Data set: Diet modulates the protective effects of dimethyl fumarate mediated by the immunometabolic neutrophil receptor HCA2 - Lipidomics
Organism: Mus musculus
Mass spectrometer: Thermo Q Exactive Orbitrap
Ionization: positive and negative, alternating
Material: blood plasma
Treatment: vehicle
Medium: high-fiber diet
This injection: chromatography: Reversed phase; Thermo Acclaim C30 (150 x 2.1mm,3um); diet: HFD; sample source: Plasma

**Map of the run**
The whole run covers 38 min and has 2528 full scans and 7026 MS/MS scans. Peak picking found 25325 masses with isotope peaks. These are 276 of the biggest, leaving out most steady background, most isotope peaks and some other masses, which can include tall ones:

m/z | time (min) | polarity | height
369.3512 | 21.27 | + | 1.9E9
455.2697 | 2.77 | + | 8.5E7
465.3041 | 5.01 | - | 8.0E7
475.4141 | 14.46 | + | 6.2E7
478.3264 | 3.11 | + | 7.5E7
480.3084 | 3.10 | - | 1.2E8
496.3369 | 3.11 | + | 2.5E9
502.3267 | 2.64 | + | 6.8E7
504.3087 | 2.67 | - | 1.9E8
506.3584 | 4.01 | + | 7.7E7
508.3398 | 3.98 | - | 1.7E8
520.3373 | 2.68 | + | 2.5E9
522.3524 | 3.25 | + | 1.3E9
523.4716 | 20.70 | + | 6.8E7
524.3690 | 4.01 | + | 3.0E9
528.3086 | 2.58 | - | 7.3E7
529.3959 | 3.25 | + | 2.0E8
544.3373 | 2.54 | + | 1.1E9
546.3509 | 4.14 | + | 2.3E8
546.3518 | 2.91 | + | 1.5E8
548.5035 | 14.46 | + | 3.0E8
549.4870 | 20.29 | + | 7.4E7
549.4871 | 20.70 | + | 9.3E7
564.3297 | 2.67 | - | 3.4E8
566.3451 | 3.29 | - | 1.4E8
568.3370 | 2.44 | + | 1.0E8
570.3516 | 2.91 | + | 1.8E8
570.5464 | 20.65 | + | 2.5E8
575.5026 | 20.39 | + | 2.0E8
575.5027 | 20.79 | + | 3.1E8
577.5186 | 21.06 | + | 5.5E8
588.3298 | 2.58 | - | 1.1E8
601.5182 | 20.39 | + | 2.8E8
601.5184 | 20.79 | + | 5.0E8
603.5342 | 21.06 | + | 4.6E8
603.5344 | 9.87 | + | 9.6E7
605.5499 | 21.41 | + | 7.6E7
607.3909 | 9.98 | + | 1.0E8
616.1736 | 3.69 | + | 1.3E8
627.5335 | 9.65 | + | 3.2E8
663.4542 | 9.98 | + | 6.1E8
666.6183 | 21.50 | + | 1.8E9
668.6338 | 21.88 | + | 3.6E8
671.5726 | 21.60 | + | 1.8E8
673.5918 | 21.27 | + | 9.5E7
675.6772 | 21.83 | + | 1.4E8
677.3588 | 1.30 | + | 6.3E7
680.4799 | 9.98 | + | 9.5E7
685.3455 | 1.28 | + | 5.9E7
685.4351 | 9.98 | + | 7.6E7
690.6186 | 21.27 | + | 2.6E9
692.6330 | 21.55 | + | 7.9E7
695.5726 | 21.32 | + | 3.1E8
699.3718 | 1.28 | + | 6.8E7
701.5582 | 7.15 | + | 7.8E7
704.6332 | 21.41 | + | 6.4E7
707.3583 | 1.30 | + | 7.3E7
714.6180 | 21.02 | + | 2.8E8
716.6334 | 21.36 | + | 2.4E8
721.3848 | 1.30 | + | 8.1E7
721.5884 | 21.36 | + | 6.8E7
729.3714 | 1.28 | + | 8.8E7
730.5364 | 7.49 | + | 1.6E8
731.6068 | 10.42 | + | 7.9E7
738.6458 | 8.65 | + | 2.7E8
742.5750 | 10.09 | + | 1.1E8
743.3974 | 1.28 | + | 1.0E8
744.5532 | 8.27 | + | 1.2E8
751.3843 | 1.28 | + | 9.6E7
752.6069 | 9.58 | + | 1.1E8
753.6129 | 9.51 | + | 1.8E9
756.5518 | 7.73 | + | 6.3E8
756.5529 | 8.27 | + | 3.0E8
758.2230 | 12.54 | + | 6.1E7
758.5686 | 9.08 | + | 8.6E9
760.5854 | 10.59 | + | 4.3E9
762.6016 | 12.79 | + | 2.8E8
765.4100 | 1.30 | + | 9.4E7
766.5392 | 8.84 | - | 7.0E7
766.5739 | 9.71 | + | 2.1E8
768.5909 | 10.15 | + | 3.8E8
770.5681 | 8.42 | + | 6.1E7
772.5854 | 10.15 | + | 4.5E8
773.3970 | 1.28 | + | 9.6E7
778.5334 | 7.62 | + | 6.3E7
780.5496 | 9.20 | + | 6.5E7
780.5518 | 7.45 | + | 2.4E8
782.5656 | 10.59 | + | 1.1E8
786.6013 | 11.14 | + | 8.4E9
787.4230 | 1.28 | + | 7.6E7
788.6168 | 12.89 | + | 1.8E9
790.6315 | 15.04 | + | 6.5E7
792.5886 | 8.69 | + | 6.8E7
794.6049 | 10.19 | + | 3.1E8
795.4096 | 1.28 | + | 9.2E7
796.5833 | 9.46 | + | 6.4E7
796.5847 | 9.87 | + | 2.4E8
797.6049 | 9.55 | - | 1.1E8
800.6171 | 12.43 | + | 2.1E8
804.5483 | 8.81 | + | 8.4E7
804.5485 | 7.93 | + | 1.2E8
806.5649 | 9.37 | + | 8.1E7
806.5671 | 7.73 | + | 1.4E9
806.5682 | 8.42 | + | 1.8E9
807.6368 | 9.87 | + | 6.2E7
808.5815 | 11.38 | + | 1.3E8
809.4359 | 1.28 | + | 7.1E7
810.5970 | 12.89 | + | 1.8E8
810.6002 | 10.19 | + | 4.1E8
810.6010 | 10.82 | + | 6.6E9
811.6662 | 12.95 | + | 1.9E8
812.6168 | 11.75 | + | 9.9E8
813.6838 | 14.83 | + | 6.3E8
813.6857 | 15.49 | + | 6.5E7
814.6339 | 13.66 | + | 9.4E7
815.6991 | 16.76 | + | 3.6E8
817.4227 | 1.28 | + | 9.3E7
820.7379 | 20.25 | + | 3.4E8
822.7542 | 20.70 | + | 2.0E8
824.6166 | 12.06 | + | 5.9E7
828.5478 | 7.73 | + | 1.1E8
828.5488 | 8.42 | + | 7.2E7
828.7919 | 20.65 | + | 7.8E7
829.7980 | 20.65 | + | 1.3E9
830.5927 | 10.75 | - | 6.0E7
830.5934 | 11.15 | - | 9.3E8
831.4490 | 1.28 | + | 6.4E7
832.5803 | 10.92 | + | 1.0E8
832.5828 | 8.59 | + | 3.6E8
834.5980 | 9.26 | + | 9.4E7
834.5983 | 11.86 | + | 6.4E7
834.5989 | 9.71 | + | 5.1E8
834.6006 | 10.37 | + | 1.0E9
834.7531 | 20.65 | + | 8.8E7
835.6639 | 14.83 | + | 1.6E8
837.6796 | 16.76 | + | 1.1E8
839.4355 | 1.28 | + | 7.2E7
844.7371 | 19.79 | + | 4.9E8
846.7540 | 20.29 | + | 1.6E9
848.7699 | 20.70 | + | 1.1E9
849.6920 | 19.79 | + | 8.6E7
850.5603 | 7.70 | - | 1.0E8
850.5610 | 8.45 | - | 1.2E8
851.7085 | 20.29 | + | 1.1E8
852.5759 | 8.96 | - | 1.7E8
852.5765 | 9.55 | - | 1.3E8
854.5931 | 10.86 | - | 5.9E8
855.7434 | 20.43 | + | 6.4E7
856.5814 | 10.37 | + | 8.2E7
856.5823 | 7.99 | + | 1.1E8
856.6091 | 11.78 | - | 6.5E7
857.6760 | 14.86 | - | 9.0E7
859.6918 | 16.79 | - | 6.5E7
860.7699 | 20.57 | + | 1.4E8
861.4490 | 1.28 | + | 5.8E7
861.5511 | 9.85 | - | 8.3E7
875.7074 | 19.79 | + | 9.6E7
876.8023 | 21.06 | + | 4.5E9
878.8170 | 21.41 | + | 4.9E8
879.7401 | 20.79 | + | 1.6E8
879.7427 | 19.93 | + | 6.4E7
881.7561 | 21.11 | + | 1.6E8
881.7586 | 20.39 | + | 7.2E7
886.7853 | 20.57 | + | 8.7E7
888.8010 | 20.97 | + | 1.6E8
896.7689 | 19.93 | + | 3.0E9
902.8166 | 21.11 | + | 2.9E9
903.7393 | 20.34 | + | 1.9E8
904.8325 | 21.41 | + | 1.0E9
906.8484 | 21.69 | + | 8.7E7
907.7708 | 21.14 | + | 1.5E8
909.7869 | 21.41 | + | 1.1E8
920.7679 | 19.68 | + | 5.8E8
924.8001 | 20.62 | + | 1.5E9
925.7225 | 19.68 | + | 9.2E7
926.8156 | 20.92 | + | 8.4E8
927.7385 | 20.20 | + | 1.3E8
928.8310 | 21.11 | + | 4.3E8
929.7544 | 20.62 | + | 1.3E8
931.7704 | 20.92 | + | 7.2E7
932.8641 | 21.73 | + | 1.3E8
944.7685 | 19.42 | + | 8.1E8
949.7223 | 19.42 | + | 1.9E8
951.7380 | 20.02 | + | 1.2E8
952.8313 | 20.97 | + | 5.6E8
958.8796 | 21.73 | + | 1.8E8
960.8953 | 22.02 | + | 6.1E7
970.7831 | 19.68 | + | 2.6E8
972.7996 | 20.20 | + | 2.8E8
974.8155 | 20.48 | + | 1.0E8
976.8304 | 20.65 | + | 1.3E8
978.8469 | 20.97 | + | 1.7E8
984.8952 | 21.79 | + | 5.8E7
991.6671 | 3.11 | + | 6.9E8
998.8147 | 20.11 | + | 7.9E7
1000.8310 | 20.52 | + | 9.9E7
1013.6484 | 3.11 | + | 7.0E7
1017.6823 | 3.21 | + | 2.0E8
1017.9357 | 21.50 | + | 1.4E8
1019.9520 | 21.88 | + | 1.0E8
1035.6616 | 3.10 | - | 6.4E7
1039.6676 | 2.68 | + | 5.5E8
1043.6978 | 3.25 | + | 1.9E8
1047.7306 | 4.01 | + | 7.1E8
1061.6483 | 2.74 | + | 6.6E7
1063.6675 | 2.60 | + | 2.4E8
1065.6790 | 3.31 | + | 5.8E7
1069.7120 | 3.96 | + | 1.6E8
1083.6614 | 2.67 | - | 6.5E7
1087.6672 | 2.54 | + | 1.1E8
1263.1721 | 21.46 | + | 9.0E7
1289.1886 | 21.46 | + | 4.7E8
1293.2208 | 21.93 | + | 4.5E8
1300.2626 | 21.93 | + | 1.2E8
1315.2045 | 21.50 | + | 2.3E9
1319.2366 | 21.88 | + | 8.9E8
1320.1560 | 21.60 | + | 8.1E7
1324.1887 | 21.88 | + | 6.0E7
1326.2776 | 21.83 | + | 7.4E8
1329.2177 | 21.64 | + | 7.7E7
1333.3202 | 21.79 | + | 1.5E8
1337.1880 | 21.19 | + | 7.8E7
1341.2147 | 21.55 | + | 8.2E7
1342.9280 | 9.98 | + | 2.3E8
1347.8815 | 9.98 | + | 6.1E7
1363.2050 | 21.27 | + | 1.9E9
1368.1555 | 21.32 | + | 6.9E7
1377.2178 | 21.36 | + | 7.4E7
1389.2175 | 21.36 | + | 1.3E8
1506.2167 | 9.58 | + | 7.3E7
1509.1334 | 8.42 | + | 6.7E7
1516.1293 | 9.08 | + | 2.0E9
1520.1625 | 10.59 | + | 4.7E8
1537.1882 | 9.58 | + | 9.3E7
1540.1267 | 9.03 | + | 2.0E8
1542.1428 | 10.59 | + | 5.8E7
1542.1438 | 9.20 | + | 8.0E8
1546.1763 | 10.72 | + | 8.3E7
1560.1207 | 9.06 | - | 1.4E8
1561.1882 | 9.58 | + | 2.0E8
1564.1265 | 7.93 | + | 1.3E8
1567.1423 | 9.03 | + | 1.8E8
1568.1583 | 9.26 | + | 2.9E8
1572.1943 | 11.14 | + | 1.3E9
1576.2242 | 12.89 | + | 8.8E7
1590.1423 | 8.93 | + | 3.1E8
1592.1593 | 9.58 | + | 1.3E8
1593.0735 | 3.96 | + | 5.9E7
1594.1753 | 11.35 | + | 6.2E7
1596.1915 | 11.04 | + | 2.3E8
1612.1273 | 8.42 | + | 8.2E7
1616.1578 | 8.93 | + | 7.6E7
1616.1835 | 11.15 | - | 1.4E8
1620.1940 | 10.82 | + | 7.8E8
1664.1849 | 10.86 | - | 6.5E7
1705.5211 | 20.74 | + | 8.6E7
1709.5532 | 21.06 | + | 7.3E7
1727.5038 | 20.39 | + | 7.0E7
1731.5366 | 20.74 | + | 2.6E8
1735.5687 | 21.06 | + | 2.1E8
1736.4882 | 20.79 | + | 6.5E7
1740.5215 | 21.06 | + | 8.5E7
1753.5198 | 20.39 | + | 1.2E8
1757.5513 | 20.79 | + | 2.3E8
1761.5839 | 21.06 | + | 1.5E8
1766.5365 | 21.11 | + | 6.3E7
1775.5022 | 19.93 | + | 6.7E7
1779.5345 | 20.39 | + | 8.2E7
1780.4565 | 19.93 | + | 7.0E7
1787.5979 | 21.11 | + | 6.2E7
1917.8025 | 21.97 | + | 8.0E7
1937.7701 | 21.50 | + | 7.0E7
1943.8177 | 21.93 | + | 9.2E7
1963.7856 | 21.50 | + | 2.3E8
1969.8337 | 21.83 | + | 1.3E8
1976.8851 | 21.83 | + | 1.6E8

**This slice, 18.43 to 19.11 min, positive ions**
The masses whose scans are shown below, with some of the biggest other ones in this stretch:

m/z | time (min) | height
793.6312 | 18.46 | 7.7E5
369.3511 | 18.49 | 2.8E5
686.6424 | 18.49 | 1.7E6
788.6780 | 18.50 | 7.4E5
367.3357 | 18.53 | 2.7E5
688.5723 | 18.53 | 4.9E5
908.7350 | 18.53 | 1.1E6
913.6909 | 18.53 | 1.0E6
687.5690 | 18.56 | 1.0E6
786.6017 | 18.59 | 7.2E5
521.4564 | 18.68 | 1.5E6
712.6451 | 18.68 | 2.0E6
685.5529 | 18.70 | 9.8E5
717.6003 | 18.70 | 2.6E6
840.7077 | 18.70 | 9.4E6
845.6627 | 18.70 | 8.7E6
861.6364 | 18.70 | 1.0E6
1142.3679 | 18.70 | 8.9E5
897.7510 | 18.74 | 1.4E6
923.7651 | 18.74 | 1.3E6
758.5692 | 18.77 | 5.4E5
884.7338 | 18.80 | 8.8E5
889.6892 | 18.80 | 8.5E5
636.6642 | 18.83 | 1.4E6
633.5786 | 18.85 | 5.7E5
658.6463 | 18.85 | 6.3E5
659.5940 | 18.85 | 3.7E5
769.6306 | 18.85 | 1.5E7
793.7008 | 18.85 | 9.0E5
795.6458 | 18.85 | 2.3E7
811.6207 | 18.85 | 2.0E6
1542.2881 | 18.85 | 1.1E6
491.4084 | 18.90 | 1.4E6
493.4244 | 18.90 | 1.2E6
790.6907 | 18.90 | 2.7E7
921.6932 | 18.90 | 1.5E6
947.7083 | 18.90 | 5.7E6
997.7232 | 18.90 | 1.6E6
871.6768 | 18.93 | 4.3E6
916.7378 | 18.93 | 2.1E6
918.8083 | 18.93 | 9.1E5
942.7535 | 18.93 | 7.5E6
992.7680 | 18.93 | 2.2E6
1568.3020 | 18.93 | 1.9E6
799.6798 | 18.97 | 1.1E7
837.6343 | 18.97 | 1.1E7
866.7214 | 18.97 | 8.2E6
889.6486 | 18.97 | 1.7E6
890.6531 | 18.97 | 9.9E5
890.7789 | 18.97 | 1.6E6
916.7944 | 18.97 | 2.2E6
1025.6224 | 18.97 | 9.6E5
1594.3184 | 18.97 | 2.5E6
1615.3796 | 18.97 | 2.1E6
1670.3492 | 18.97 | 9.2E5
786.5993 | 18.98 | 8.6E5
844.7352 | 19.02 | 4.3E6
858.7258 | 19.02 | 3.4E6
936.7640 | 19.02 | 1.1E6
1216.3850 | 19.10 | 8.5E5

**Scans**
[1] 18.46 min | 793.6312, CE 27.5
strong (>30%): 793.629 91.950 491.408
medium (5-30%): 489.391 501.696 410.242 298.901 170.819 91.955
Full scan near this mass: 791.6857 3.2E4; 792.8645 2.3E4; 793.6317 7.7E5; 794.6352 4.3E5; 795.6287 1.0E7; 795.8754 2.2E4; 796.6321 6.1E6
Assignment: Ion formula C49H86NaO6+; adduct and structure open. Another ion of the same compound would help confirm this.

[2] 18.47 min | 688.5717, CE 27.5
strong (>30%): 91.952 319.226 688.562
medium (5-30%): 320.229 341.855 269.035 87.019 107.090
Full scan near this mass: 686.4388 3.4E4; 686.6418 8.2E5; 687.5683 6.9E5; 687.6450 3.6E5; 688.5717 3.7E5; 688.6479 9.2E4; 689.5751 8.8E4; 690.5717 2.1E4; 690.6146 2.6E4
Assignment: Tentative composition C45H76NaO3+. The selected precursor is its M+1 isotope peak.

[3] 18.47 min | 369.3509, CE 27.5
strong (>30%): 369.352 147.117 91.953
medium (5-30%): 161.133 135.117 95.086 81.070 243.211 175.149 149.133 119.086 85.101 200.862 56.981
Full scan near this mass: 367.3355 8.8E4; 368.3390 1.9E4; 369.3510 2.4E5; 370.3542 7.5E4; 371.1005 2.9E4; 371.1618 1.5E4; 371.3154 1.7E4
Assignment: Tentative composition C27H45+.
Possible structures (probability):
  5-beta-cholestan-3-beta,6-beta-diol, CC(C)CCCC(C)C1CCC2C3CC(O)C4CC(O)CCC4(C)C3CCC12C as [M+H-2H2O]+, p=0.07
  Cholesterol, CC(C)CCCC(C)C1CCC2C3CC=C4CC(O)CCC4(C)C3CCC12C as [M+H-H2O]+, p=0.05
  CC(C)CCCC(C)C1CCC2C3CCC4CC(O)CC(O)C4(C)C3CCC12C as [M+H-2H2O]+, p=0.05
  5beta-cholestane-3alpha,7alpha-diol, CC(C)CCCC(C)C1CCC2C3C(O)CC4CC(O)CCC4(C)C3CCC12C as [M+H-2H2O]+, p=0.03
  none of these, p=0.80
Peak assignments:
  369.352 = precursor
  243.211 = C18H27+
  175.149 = C13H19+
  161.133 = C12H17+
  149.133 = C11H17+
  147.117 = C11H15+
  135.117 = C10H15+
  119.086 = C9H11+
  95.086 = C7H11+
  85.101 = C6H13+
  81.070 = C6H9+

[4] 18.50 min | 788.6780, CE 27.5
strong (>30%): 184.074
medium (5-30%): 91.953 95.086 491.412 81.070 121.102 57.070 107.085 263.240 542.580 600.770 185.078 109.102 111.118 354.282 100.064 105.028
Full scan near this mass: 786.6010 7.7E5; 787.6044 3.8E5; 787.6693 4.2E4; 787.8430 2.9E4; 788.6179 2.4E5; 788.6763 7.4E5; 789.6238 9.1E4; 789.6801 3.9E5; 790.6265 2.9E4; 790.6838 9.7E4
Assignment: By mass alone: 121.102 C9H13+, 111.118 C8H15+, 109.102 C8H13+, 95.086 C7H11+, 81.070 C6H9+, 57.070 C4H9+. Formula: undetermined. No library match.

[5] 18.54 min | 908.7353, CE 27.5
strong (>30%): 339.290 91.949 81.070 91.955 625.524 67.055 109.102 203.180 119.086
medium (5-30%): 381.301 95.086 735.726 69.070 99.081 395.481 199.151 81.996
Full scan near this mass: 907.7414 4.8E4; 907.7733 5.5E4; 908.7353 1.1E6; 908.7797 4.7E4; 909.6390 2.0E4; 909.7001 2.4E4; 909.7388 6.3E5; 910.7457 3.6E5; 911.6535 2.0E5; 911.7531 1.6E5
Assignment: By mass alone: 119.086 C9H11+, 109.102 C8H13+, 95.086 C7H11+, 81.070 C6H9+, 69.070 C5H9+, 67.055 C5H7+. Formula: undetermined. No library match.

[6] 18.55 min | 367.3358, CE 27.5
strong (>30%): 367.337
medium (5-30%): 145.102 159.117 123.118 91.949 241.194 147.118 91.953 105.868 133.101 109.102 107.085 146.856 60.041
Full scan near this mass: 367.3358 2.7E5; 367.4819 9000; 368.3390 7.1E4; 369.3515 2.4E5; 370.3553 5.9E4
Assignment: Tentative composition C27H43+. This scan alone may not settle the call.
Peak assignments:
  367.337 = precursor
  241.194 = C18H25+
  159.117 = C12H15+
  147.118 = C11H15+
  145.102 = C11H13+
  133.101 = C10H13+
  123.118 = C9H15+
  109.102 = C8H13+
  107.085 = C8H11+

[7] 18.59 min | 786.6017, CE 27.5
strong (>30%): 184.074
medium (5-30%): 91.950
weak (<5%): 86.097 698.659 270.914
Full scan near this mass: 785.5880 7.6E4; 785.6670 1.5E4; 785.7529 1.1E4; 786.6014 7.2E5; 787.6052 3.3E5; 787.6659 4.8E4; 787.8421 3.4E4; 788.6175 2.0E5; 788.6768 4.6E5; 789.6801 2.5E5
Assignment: phosphatidylcholine; PC 36:2; C44H84NO8P; [M+H]+. Sum composition; the individual chains are not resolved.
Peak assignments:
  184.074 = C5H15NO4P+

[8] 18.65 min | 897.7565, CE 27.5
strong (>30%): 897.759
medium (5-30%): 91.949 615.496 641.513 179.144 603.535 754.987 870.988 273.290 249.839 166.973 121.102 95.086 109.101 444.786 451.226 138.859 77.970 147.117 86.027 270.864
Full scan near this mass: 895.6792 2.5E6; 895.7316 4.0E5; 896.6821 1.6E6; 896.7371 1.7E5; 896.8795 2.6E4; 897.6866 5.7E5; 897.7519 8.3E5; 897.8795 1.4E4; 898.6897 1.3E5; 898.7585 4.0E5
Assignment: Ion formula C55H102NaO7+; adduct and structure open. This scan alone may not settle the call.

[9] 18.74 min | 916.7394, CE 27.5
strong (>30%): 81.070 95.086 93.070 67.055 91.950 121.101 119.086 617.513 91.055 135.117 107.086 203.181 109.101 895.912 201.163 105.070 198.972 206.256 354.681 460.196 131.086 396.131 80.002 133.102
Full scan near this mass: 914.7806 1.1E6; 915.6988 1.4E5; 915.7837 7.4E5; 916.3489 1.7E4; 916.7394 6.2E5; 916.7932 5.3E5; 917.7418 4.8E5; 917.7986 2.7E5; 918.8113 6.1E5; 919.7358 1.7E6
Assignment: Tentative composition C59H98NO6+.
Peak assignments:
  617.513 = C39H69O5+
  203.181 = C15H23+
  201.163 = C15H21+
  135.117 = C10H15+
  133.102 = C10H13+
  131.086 = C10H11+
  121.101 = C9H13+
  119.086 = C9H11+
  109.101 = C8H13+
  107.086 = C8H11+
  105.070 = C8H9+
  95.086 = C7H11+
  93.070 = C7H9+
  91.055 = C7H7+
  81.070 = C6H9+
  67.055 = C5H7+

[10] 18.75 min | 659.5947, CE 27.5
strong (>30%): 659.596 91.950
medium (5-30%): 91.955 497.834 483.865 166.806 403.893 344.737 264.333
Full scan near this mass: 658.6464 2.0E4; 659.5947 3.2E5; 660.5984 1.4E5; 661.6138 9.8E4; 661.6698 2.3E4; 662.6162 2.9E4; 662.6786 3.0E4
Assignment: Likely inorganic or metal-containing ion.

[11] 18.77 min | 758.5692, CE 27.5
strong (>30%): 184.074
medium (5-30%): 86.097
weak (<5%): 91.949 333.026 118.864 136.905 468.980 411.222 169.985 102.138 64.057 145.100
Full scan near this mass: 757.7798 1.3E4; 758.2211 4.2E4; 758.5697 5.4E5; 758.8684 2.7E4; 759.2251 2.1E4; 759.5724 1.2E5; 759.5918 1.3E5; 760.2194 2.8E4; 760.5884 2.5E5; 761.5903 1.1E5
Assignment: Lipid: PC 34:2 (C42H80NO8P, [M+H]+). Only the total of carbons and double bonds is known.
Peak assignments:
  184.074 = C5H15NO4P+
  86.097 = C5H12N+

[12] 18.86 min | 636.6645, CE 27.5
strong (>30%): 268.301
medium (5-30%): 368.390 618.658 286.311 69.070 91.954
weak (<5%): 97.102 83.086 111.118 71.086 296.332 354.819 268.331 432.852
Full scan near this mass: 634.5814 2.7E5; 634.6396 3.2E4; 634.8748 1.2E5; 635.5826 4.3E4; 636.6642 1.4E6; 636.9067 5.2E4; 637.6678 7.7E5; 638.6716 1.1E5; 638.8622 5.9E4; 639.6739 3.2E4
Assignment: [M+H]+ of C42H85NO2; a weak lead is N-[(2S,3R)-3-hydroxyoctadecan-2-yl]tetracosanamide, CCCCCCCCCCCCCCCCCCCCCCCC(=O)NC(C)C(O)CCCCCCCCCCCCCCC or something close to it.
Peak assignments:
  618.658 = C42H84NO+ (loss of H2O)
  368.390 = C24H50NO+
  286.311 = C18H40NO+
  268.301 = C18H38N+
  97.102 = C7H13+
  69.070 = C5H9+

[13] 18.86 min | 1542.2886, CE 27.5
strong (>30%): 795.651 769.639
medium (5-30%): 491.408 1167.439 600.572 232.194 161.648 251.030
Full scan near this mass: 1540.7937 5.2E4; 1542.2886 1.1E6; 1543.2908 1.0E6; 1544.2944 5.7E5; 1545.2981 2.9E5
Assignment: Tentative composition C98H173O12+. Another ion of the same compound would help confirm this. Much of the strong signal is not assigned to this ion.

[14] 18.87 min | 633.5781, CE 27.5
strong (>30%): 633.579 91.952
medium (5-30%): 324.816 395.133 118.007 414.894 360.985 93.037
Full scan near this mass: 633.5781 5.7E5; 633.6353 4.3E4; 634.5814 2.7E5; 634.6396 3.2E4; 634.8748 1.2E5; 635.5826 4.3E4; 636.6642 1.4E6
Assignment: Likely inorganic or metal-containing ion.

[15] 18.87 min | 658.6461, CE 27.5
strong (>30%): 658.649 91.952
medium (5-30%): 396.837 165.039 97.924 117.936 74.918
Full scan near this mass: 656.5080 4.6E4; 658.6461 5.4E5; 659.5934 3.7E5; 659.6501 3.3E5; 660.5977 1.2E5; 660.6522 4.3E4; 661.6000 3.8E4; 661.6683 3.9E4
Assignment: Elutes with scan 12, and together they fit one molecule, C42H85NO2, as [M+H]+ there and [M+Na]+ here. That would make the ion C42H85NNaO2+.

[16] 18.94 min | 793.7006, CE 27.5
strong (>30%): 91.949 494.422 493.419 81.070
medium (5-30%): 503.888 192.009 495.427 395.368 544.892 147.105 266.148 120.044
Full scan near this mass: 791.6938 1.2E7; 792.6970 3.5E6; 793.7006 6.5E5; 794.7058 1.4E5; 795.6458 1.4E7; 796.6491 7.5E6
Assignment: Tentative composition C48H93N2O6+. Another ion of the same compound would help confirm this.
Peak assignments:
  494.422 = C30H56NO4+
  493.419 = C26H57N2O6+
  395.368 = C29H47+
  120.044 = C7H6NO+
  81.070 = C6H9+

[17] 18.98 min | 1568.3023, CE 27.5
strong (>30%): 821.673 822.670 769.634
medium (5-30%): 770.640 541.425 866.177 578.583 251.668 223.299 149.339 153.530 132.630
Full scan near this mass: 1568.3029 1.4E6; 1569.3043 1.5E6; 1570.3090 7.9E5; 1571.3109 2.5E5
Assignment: Tentative composition C98H176NaO12+. Another ion of the same compound would help confirm this. Much of the strong signal is not assigned to this ion.

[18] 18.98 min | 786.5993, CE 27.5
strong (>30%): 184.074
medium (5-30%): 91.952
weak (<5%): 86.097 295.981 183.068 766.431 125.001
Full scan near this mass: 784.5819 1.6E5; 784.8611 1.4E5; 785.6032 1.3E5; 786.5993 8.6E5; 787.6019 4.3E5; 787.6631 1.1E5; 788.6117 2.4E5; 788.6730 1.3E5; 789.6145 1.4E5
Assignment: phosphatidylcholine; PC 36:2; C44H84NO8P; [M+H]+.
Peak assignments:
  184.074 = C5H15NO4P+

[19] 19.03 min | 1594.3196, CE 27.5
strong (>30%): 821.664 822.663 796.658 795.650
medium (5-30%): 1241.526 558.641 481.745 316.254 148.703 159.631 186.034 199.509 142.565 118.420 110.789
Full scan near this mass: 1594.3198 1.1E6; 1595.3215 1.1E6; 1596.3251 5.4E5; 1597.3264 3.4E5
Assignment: Tentative composition C102H177O12+. Another ion of the same compound would help confirm this. Much of the strong signal is not assigned to this ion.

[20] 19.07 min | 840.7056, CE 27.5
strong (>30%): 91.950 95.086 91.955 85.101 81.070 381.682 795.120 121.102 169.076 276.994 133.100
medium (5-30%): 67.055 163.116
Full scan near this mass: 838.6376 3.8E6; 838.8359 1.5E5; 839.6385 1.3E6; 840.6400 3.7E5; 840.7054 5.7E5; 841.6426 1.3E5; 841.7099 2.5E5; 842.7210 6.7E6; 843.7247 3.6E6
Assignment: Tentative composition C53H94NO6+. Much of the strong signal is not assigned to this ion.

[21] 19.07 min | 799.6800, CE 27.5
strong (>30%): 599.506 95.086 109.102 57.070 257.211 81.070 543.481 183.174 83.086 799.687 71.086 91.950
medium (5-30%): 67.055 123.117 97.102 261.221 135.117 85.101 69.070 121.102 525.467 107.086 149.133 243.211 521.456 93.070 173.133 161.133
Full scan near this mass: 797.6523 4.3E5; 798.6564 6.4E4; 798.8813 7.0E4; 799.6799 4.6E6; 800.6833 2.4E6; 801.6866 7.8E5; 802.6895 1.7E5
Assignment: Tentative composition C51H91O6+.
Peak assignments:
  799.687 = precursor
  599.506 = C39H67O4+
  543.481 = C36H63O3+
  525.467 = C36H61O2+
  521.456 = C33H61O4+
  261.221 = C18H29O+
  257.211 = C15H29O3+
  243.211 = C18H27+
  183.174 = C12H23O+
  173.133 = C13H17+
  161.133 = C12H17+
  149.133 = C11H17+
  135.117 = C10H15+
  123.117 = C9H15+
  121.102 = C9H13+
  109.102 = C8H13+
  107.086 = C8H11+
  97.102 = C7H13+
  95.086 = C7H11+
  93.070 = C7H9+
  85.101 = C6H13+
  83.086 = C6H11+
  81.070 = C6H9+
  71.086 = C5H11+
  69.070 = C5H9+
  67.055 = C5H7+
  57.070 = C4H9+

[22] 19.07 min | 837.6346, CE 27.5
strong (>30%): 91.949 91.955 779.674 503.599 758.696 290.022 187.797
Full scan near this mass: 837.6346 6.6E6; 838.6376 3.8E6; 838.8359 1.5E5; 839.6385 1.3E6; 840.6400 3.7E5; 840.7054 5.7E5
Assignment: Comes out with scan 21, and together they fit one molecule, C51H90O6, as [M+H]+ there and [M+K]+ here. The ion is then C51H90KO6+.

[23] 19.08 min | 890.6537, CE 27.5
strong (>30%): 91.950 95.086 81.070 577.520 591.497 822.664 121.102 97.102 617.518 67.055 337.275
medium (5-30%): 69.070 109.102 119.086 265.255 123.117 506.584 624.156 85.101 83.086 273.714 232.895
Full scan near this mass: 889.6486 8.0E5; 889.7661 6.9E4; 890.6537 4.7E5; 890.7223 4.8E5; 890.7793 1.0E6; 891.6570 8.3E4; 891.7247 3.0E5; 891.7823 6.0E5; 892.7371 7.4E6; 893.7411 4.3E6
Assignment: By mass alone: 123.117 C9H15+, 121.102 C9H13+, 119.086 C9H11+, 109.102 C8H13+, 97.102 C7H13+, 95.086 C7H11+, 85.101 C6H13+, 83.086 C6H11+, 81.070 C6H9+, 69.070 C5H9+, 67.055 C5H7+. Formula: undetermined. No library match. The spectrum may be mixed.

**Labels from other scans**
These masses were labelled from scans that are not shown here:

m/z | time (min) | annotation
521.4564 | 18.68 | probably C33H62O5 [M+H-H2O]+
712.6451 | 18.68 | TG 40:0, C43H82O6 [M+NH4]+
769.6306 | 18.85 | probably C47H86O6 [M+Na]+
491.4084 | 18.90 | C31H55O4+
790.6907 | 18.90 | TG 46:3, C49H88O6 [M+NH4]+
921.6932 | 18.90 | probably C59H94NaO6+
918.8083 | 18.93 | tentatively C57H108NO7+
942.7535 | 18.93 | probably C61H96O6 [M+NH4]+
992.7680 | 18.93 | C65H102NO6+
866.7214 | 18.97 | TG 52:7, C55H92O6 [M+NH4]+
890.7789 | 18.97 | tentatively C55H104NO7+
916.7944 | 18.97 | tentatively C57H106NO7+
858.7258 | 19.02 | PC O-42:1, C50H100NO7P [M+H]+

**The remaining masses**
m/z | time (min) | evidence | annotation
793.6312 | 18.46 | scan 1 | probably C49H86NaO6+
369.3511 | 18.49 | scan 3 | tentatively C27H45+
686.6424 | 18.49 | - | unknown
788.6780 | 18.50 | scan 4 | unknown
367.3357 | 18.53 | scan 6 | tentatively C27H43+
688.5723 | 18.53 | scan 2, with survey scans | probably an isotope peak of 687.5690
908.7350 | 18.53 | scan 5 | unknown
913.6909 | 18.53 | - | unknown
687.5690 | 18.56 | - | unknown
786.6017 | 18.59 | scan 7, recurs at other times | PC 36:2, C44H84NO8P [M+H]+ (perhaps background, or a peak's tail)
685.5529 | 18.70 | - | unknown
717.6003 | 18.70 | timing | probably [M+Na]+ of the molecule that gives 712.6451 (TG 40:0)
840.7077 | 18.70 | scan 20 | tentatively C53H94NO6+ (the spectrum may be mixed), which with 845.6627 and 861.6364 fits [M+NH4]+ of C53H90O6
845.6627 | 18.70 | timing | probably [M+Na]+ of the molecule that gives 840.7077 (tentatively C53H90O6)
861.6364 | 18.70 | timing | probably [M+K]+ of the molecule that gives 840.7077 (tentatively C53H90O6)
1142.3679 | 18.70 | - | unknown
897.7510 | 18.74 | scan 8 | probably C55H102NaO7+
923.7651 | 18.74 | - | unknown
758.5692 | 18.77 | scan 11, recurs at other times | PC 34:2, C42H80NO8P [M+H]+ (perhaps background, or a peak's tail)
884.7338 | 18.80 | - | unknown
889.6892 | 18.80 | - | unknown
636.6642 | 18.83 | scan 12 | tentatively N-[(2S,3R)-3-hydroxyoctadecan-2-yl]tetracosanamide or an isomer, C42H85NO2 [M+H]+
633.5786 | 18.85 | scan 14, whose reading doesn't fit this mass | unknown
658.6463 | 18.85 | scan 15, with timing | probably [M+Na]+ of the molecule that gives 636.6642 (C42H85NO2)
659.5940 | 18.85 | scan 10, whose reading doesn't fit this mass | unknown
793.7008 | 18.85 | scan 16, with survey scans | probably an isotope peak of 790.6907, and not the ion that its scan alone suggests
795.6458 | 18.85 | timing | probably [M+Na]+ of the molecule that gives 790.6907 (TG 46:3)
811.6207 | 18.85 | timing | probably [M+K]+ of the molecule that gives 790.6907 (TG 46:3)
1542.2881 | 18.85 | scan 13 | tentatively C98H173O12+ (the spectrum may be mixed)
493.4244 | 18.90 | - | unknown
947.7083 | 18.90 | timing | probably [M+Na]+ of the molecule that gives 942.7535 (C61H96O6)
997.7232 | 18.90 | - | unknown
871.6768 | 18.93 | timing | probably [M+Na]+ of the molecule that gives 866.7214 (TG 52:7)
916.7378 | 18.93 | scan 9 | tentatively C59H98NO6+
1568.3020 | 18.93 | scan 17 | tentatively C98H176NaO12+ (the spectrum may be mixed)
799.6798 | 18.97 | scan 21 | tentatively C51H91O6+, which with 837.6343 and 1615.3796 fits [M+H]+ of C51H90O6
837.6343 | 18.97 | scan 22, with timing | probably [M+K]+ of the molecule that gives 799.6798 (tentatively C51H90O6)
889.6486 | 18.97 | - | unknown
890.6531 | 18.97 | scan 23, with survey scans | probably an isotope peak of 889.6486
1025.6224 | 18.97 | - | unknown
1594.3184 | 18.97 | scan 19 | tentatively C102H177O12+ (the spectrum may be mixed)
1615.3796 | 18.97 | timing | probably [2M+NH4]+ of the molecule that gives 799.6798 (tentatively C51H90O6)
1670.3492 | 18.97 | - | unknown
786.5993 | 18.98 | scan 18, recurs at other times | PC 36:2, C44H84NO8P [M+H]+ (perhaps background, or a peak's tail)
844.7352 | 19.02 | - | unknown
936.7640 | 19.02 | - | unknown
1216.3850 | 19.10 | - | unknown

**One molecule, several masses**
- At 18.68 min, 2 masses probably come from one molecule, TG 40:0 (C43H82O6): 712.6451 [M+NH4]+ and 717.6003 [M+Na]+.
- At 18.70 min, 3 masses probably come from one molecule, C53H90O6: 840.7077 [M+NH4]+, 845.6627 [M+Na]+ and 861.6364 [M+K]+.
- At 18.83 min, 2 masses probably come from one molecule, tentatively N-[(2S,3R)-3-hydroxyoctadecan-2-yl]tetracosanamide or an isomer (C42H85NO2): 636.6642 [M+H]+ and 658.6463 [M+Na]+.
- At 18.90 min, 3 masses probably come from one molecule, TG 46:3 (C49H88O6): 790.6907 [M+NH4]+, 795.6458 [M+Na]+ and 811.6207 [M+K]+.
- At 18.93 min, 2 masses probably come from one molecule, C61H96O6: 942.7535 [M+NH4]+ and 947.7083 [M+Na]+.
- At 18.97 min, 2 masses probably come from one molecule, TG 52:7 (C55H92O6): 866.7214 [M+NH4]+ and 871.6768 [M+Na]+.
- At 18.97 min, 3 masses probably come from one molecule, C51H90O6: 799.6798 [M+H]+, 837.6343 [M+K]+ and 1615.3796 [2M+NH4]+.